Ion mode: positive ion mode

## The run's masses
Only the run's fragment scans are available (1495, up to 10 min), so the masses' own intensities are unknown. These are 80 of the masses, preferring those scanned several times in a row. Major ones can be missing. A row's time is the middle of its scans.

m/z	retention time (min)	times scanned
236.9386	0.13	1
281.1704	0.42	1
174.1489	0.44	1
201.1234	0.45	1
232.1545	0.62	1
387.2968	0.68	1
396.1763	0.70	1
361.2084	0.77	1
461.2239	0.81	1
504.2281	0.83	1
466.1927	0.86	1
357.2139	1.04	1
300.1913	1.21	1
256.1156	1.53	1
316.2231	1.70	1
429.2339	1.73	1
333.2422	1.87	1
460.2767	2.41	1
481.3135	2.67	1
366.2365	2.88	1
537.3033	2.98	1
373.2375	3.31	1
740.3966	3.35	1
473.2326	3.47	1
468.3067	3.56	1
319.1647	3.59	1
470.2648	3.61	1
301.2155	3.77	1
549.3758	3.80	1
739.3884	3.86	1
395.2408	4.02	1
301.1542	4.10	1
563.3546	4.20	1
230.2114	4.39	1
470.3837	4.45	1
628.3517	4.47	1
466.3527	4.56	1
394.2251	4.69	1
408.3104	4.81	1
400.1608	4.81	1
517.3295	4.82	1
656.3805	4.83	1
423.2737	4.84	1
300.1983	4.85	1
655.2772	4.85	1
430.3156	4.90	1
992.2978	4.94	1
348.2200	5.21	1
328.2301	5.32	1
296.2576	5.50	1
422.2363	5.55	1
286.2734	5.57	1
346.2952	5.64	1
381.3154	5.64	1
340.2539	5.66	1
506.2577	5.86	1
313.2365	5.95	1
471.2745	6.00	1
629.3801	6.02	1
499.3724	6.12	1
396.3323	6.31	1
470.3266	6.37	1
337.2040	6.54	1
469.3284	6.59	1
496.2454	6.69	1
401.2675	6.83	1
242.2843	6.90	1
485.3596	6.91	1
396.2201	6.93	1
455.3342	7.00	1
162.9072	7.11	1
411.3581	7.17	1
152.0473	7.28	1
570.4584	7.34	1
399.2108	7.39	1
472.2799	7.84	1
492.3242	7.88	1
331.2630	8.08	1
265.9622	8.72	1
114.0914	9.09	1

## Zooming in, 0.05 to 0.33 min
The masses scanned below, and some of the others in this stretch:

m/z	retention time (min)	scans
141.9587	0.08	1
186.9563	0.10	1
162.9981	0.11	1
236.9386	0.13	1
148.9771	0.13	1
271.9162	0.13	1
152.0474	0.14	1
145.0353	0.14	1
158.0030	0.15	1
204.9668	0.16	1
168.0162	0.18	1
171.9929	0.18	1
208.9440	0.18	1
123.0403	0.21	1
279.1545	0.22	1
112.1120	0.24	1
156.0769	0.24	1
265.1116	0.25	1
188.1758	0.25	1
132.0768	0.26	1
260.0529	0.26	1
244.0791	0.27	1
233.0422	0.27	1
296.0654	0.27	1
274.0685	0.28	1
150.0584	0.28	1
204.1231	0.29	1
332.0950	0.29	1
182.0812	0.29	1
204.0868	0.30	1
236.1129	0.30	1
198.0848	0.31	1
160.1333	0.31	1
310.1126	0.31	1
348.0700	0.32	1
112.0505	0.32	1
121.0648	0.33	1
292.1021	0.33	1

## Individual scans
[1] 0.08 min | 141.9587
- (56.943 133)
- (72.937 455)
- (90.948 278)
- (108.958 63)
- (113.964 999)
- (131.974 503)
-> Reads as inorganic or metal-containing ion.

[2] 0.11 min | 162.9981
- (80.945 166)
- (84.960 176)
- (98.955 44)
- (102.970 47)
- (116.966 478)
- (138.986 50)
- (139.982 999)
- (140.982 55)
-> Reads as inorganic or metal-containing ion.

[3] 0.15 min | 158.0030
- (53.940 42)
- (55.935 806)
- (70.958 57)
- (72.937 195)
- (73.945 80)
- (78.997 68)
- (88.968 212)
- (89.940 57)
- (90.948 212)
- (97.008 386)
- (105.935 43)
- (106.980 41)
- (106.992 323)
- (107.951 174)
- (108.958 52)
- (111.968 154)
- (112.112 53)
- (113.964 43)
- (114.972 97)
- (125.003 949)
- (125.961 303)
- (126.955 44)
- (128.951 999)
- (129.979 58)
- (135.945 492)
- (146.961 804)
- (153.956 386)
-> Reads as inorganic or metal-containing ion.

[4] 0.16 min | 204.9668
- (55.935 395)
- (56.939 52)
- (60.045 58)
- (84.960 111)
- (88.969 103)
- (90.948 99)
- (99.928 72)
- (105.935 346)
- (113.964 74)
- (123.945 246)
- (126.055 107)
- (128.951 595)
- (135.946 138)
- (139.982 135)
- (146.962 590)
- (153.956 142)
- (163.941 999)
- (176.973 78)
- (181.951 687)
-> Reads as inorganic or metal-containing ion.

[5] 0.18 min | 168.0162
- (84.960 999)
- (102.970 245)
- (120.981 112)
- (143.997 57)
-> Reads as inorganic or metal-containing ion.

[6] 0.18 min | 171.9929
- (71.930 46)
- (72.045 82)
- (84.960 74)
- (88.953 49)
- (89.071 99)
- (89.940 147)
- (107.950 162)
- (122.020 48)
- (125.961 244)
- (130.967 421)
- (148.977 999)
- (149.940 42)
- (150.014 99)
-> Reads as inorganic or metal-containing ion.

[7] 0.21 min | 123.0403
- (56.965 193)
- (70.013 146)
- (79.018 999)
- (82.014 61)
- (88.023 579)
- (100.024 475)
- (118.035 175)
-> Probably not a sample metabolite as such: magnesium adduct ion, MgC4H7N2O+. This scan alone may not settle the call.

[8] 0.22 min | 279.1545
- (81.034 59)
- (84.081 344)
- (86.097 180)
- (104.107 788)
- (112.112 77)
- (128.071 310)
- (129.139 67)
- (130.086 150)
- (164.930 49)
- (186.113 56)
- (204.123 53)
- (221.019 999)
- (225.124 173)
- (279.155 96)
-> C11H23N2O6+; most likely C11H22N2O6 as [M+H]+. No structure assigned. This scan alone may not settle the call.
Annotated peaks:
m/z 81.034 C5H5O+
m/z 84.081 C5H10N+
m/z 86.097 C5H12N+
m/z 104.107 C5H14NO+
m/z 112.112 C7H14N+
m/z 128.071 C6H10NO2+
m/z 129.139 C7H17N2+
m/z 130.086 C6H12NO2+
m/z 186.113 C9H16NO3+
m/z 204.123 C9H18NO4+
m/z 225.124 C11H17N2O3+
m/z 279.155 C11H23N2O6+ (precursor)
Candidates for C11H22N2O6 [M+H]+, with the chance of each:
NC(CCCCNCC(=O)C(O)C(O)CO)C(=O)O: 0.29
NC(CCCCNCC1(O)OCC(O)C1O)C(=O)O: 0.17
not listed: 0.54

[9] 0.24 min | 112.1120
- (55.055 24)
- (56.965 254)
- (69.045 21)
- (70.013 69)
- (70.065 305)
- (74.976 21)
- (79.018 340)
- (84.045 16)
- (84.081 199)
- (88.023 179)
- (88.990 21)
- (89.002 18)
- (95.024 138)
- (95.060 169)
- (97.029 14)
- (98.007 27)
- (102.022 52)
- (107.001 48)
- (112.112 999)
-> Ion formula C7H14N+; adduct and structure open. Possibly formed in the source.

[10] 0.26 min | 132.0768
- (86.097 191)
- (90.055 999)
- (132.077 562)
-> Likely Creatine, CN(CC(=O)O)C(=N)N (C4H9N3O2, [M+H]+). Likely class: Carboxylic acids and derivatives.
Annotated peaks:
m/z 90.055 C3H8NO2+
m/z 132.077 C4H10N3O2+ (precursor)
Candidates for C4H9N3O2 [M+H]+, with the chance of each:
Creatine, CN(CC(=O)O)C(=N)N: 0.89
not listed: 0.11

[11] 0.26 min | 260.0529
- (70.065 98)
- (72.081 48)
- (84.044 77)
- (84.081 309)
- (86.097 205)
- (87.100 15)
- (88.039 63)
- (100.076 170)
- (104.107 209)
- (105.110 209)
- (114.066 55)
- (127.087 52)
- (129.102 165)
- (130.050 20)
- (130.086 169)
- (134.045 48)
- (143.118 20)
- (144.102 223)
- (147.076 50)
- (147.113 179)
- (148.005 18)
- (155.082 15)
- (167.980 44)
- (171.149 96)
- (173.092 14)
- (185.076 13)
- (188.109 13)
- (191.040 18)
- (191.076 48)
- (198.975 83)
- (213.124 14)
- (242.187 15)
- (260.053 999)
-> Best ion formula, uncertain: C6H15NO8P+. This spectrum alone may not be enough to confirm it.
Annotated peaks:
m/z 70.065 C4H8N+
m/z 72.081 C4H10N+
m/z 84.044 C4H6NO+
m/z 84.081 C5H10N+
m/z 86.097 C5H12N+
m/z 88.039 C3H6NO2+
m/z 100.076 C5H10NO+
m/z 104.107 C5H14NO+
m/z 130.050 C5H8NO3+
m/z 130.086 C6H12NO2+
m/z 134.045 C4H8NO4+
m/z 260.053 C6H15NO8P+ (precursor)
Candidates for C6H14NO8P [M+H]+, with the chance of each:
glycero-3-phosphoserine, NC(COP(=O)(O)OCC(O)CO)C(=O)O: 0.46
not listed: 0.54

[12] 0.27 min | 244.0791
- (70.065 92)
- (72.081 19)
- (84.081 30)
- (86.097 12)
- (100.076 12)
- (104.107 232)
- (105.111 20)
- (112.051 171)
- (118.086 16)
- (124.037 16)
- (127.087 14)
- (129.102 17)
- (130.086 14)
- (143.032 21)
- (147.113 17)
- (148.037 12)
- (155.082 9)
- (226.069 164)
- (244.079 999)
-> C8H15NNaO6+; most likely C8H15NO6 as [M+Na]+. No structure assigned. Likely class: Organooxygen compounds.
Annotated peaks:
m/z 70.065 C4H8N+
m/z 72.081 C4H10N+
m/z 84.081 C5H10N+
m/z 86.097 C5H12N+
m/z 100.076 C5H10NO+
m/z 104.107 C5H14NO+
m/z 118.086 C5H12NO2+
m/z 124.037 C4H7NNaO2+
m/z 130.086 C6H12NO2+
m/z 143.032 C4H8NaO4+
m/z 226.069 C8H13NNaO5+
m/z 244.079 C8H15NNaO6+ (precursor)

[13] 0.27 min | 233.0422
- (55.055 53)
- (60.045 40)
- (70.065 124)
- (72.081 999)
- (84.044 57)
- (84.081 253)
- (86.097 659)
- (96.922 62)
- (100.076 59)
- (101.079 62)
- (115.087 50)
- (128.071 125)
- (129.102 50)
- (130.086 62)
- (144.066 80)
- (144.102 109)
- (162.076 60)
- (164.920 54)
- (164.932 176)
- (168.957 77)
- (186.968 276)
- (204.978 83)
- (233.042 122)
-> Small ions: 144.066 C6H10NO3+, 128.071 C6H10NO2+, 100.076 C5H10NO+, 84.081 C5H10N+, 84.044 C4H6NO+, 72.081 C4H10N+, 70.065 C4H8N+, 55.055 C4H7+. Often a marker: 84.081 (lysine or pipecolate immonium); isomers are possible.

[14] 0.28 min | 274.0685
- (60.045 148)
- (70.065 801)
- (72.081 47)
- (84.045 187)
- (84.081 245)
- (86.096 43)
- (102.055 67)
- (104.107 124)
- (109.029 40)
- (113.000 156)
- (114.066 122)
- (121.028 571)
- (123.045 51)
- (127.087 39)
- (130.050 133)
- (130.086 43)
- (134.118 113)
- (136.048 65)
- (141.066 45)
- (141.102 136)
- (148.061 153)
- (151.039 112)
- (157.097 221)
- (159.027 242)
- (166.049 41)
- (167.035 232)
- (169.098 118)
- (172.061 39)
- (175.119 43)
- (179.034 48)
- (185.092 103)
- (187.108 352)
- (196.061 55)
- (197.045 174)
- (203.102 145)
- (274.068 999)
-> Likely Methyl 2-acetamido-2-deoxy-glucopyranoside, COC1OC(CO)C(O)C(O)C1NC(C)=O or a close isomer (C9H17NO6, [M+K]+). Likely class: Organooxygen compounds. Another ion of the same compound would help confirm this.
Annotated peaks:
m/z 60.045 C2H6NO+
m/z 70.065 C4H8N+
m/z 72.081 C4H10N+
m/z 84.045 C4H6NO+
m/z 84.081 C5H10N+
m/z 86.096 C5H12N+
m/z 102.055 C4H8NO2+
m/z 104.107 C5H14NO+
m/z 109.029 C6H5O2+
m/z 113.000 C3H6KO2+
m/z 121.028 C7H5O2+
m/z 123.045 C7H7O2+
m/z 130.050 C5H8NO3+
m/z 130.086 C6H12NO2+
m/z 134.118 C6H16NO2+
m/z 148.061 C5H10NO4+
m/z 151.039 C8H7O3+
m/z 166.049 C8H8NO3+
m/z 167.035 C8H7O4+
m/z 172.061 C7H10NO4+
m/z 274.068 C9H17KNO6+ (precursor)

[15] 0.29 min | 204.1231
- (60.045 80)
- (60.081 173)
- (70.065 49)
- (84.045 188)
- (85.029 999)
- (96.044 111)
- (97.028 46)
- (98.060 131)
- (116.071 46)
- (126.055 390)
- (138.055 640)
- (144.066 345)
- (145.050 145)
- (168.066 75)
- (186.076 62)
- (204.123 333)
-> Tentatively Acetylcarnitine, CC(=O)OC(CC(=O)O)C[N+](C)(C)C or a related isomer (C9H18NO4, [M]+). Likely class: Fatty Acyls.
Annotated peaks:
m/z 60.045 C2H6NO+
m/z 60.081 C3H10N+
m/z 70.065 C4H8N+
m/z 84.045 C4H6NO+
m/z 85.029 C4H5O2+
m/z 96.044 C5H6NO+
m/z 97.028 C5H5O2+
m/z 98.060 C5H8NO+
m/z 116.071 C5H10NO2+
m/z 126.055 C6H8NO2+
m/z 138.055 C7H8NO2+
m/z 144.066 C6H10NO3+
m/z 145.050 C6H9O4+
m/z 204.123 C9H18NO4+ (precursor)

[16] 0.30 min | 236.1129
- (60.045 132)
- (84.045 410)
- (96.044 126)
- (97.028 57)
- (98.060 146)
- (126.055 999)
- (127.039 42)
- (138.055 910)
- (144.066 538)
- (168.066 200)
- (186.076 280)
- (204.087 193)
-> Elutes with scan 14, and the two masses fit one molecule, C9H17NO6, as [M+K]+ there and [M+H]+ here. Likely Methyl 2-acetamido-2-deoxy-glucopyranoside, COC1OC(CO)C(O)C(O)C1NC(C)=O or a close isomer (C9H17NO6, [M+H]+). Likely class: Organooxygen compounds.
Annotated peaks:
m/z 60.045 C2H6NO+
m/z 84.045 C4H6NO+
m/z 96.044 C5H6NO+
m/z 97.028 C5H5O2+
m/z 98.060 C5H8NO+
m/z 126.055 C6H8NO2+
m/z 127.039 C6H7O3+
m/z 138.055 C7H8NO2+
m/z 144.066 C6H10NO3+
m/z 168.066 C8H10NO3+
m/z 186.076 C8H12NO4+
m/z 204.087 C8H14NO5+
Candidates for C9H17NO6 [M+H]+, with the chance of each:
Methyl 2-acetamido-2-deoxy-glucopyranoside, COC1OC(CO)C(O)C(O)C1NC(C)=O: 0.30
COC1OC(CO)C(O)C(NC(C)=O)C1O: 0.04
COC1OC(C(O)CO)C(O)C1NC(C)=O: 0.03
not listed: 0.63

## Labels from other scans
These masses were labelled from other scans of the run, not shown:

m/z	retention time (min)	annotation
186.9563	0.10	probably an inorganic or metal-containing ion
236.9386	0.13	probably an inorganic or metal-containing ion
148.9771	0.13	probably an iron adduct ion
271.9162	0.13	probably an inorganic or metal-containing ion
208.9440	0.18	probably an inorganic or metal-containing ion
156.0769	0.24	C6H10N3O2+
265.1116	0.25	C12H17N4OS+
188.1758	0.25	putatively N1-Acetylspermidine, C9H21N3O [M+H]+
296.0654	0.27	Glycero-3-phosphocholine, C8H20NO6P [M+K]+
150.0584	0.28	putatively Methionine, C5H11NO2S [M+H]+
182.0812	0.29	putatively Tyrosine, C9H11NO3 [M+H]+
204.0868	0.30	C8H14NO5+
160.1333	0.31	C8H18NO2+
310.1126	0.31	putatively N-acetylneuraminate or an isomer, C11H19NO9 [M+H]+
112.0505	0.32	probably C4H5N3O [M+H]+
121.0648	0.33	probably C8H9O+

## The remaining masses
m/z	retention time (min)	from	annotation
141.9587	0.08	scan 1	probably an inorganic or metal-containing ion
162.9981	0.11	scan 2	probably an inorganic or metal-containing ion
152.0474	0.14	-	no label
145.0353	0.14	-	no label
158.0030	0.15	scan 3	probably an inorganic or metal-containing ion
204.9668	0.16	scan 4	probably an inorganic or metal-containing ion
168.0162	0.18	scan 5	probably an inorganic or metal-containing ion
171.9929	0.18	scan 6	probably an inorganic or metal-containing ion
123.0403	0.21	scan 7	probably a magnesium adduct ion
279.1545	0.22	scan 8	probably C11H22N2O6 [M+H]+
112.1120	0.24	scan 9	probably C7H14N+
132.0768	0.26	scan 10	likely Creatine, C4H9N3O2 [M+H]+
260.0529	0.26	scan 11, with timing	tentatively C6H15NO8P+, though it may just be [M+K]+ of the molecule that gives 244.0791 (C8H15NO6)
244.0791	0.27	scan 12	probably C8H15NO6 [M+Na]+
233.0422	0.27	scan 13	no label
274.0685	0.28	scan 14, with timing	probably [M+K]+ of the molecule that gives 236.1129 (likely Methyl 2-acetamido-2-deoxy-glucopyranoside or an isomer)
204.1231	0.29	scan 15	tentatively Acetylcarnitine or an isomer, C9H18NO4 [M]+
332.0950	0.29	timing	probably [M+Na]+ of the molecule that gives 310.1126 (putatively N-acetylneuraminate or an isomer)
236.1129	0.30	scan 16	likely Methyl 2-acetamido-2-deoxy-glucopyranoside or an isomer, C9H17NO6 [M+H]+
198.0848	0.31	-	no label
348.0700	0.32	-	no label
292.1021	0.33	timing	probably [M+H-H2O]+ of the molecule that gives 310.1126 (putatively N-acetylneuraminate or an isomer)

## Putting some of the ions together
- At 0.30 min, 2 masses probably come from one molecule, likely Methyl 2-acetamido-2-deoxy-glucopyranoside or an isomer (C9H17NO6): 236.1129 [M+H]+ and 274.0685 [M+K]+.
- At 0.31 min, 3 masses probably come from one molecule, putatively N-acetylneuraminate or an isomer (C11H19NO9): 310.1126 [M+H]+, 332.0950 [M+Na]+ and 292.1021 [M+H-H2O]+.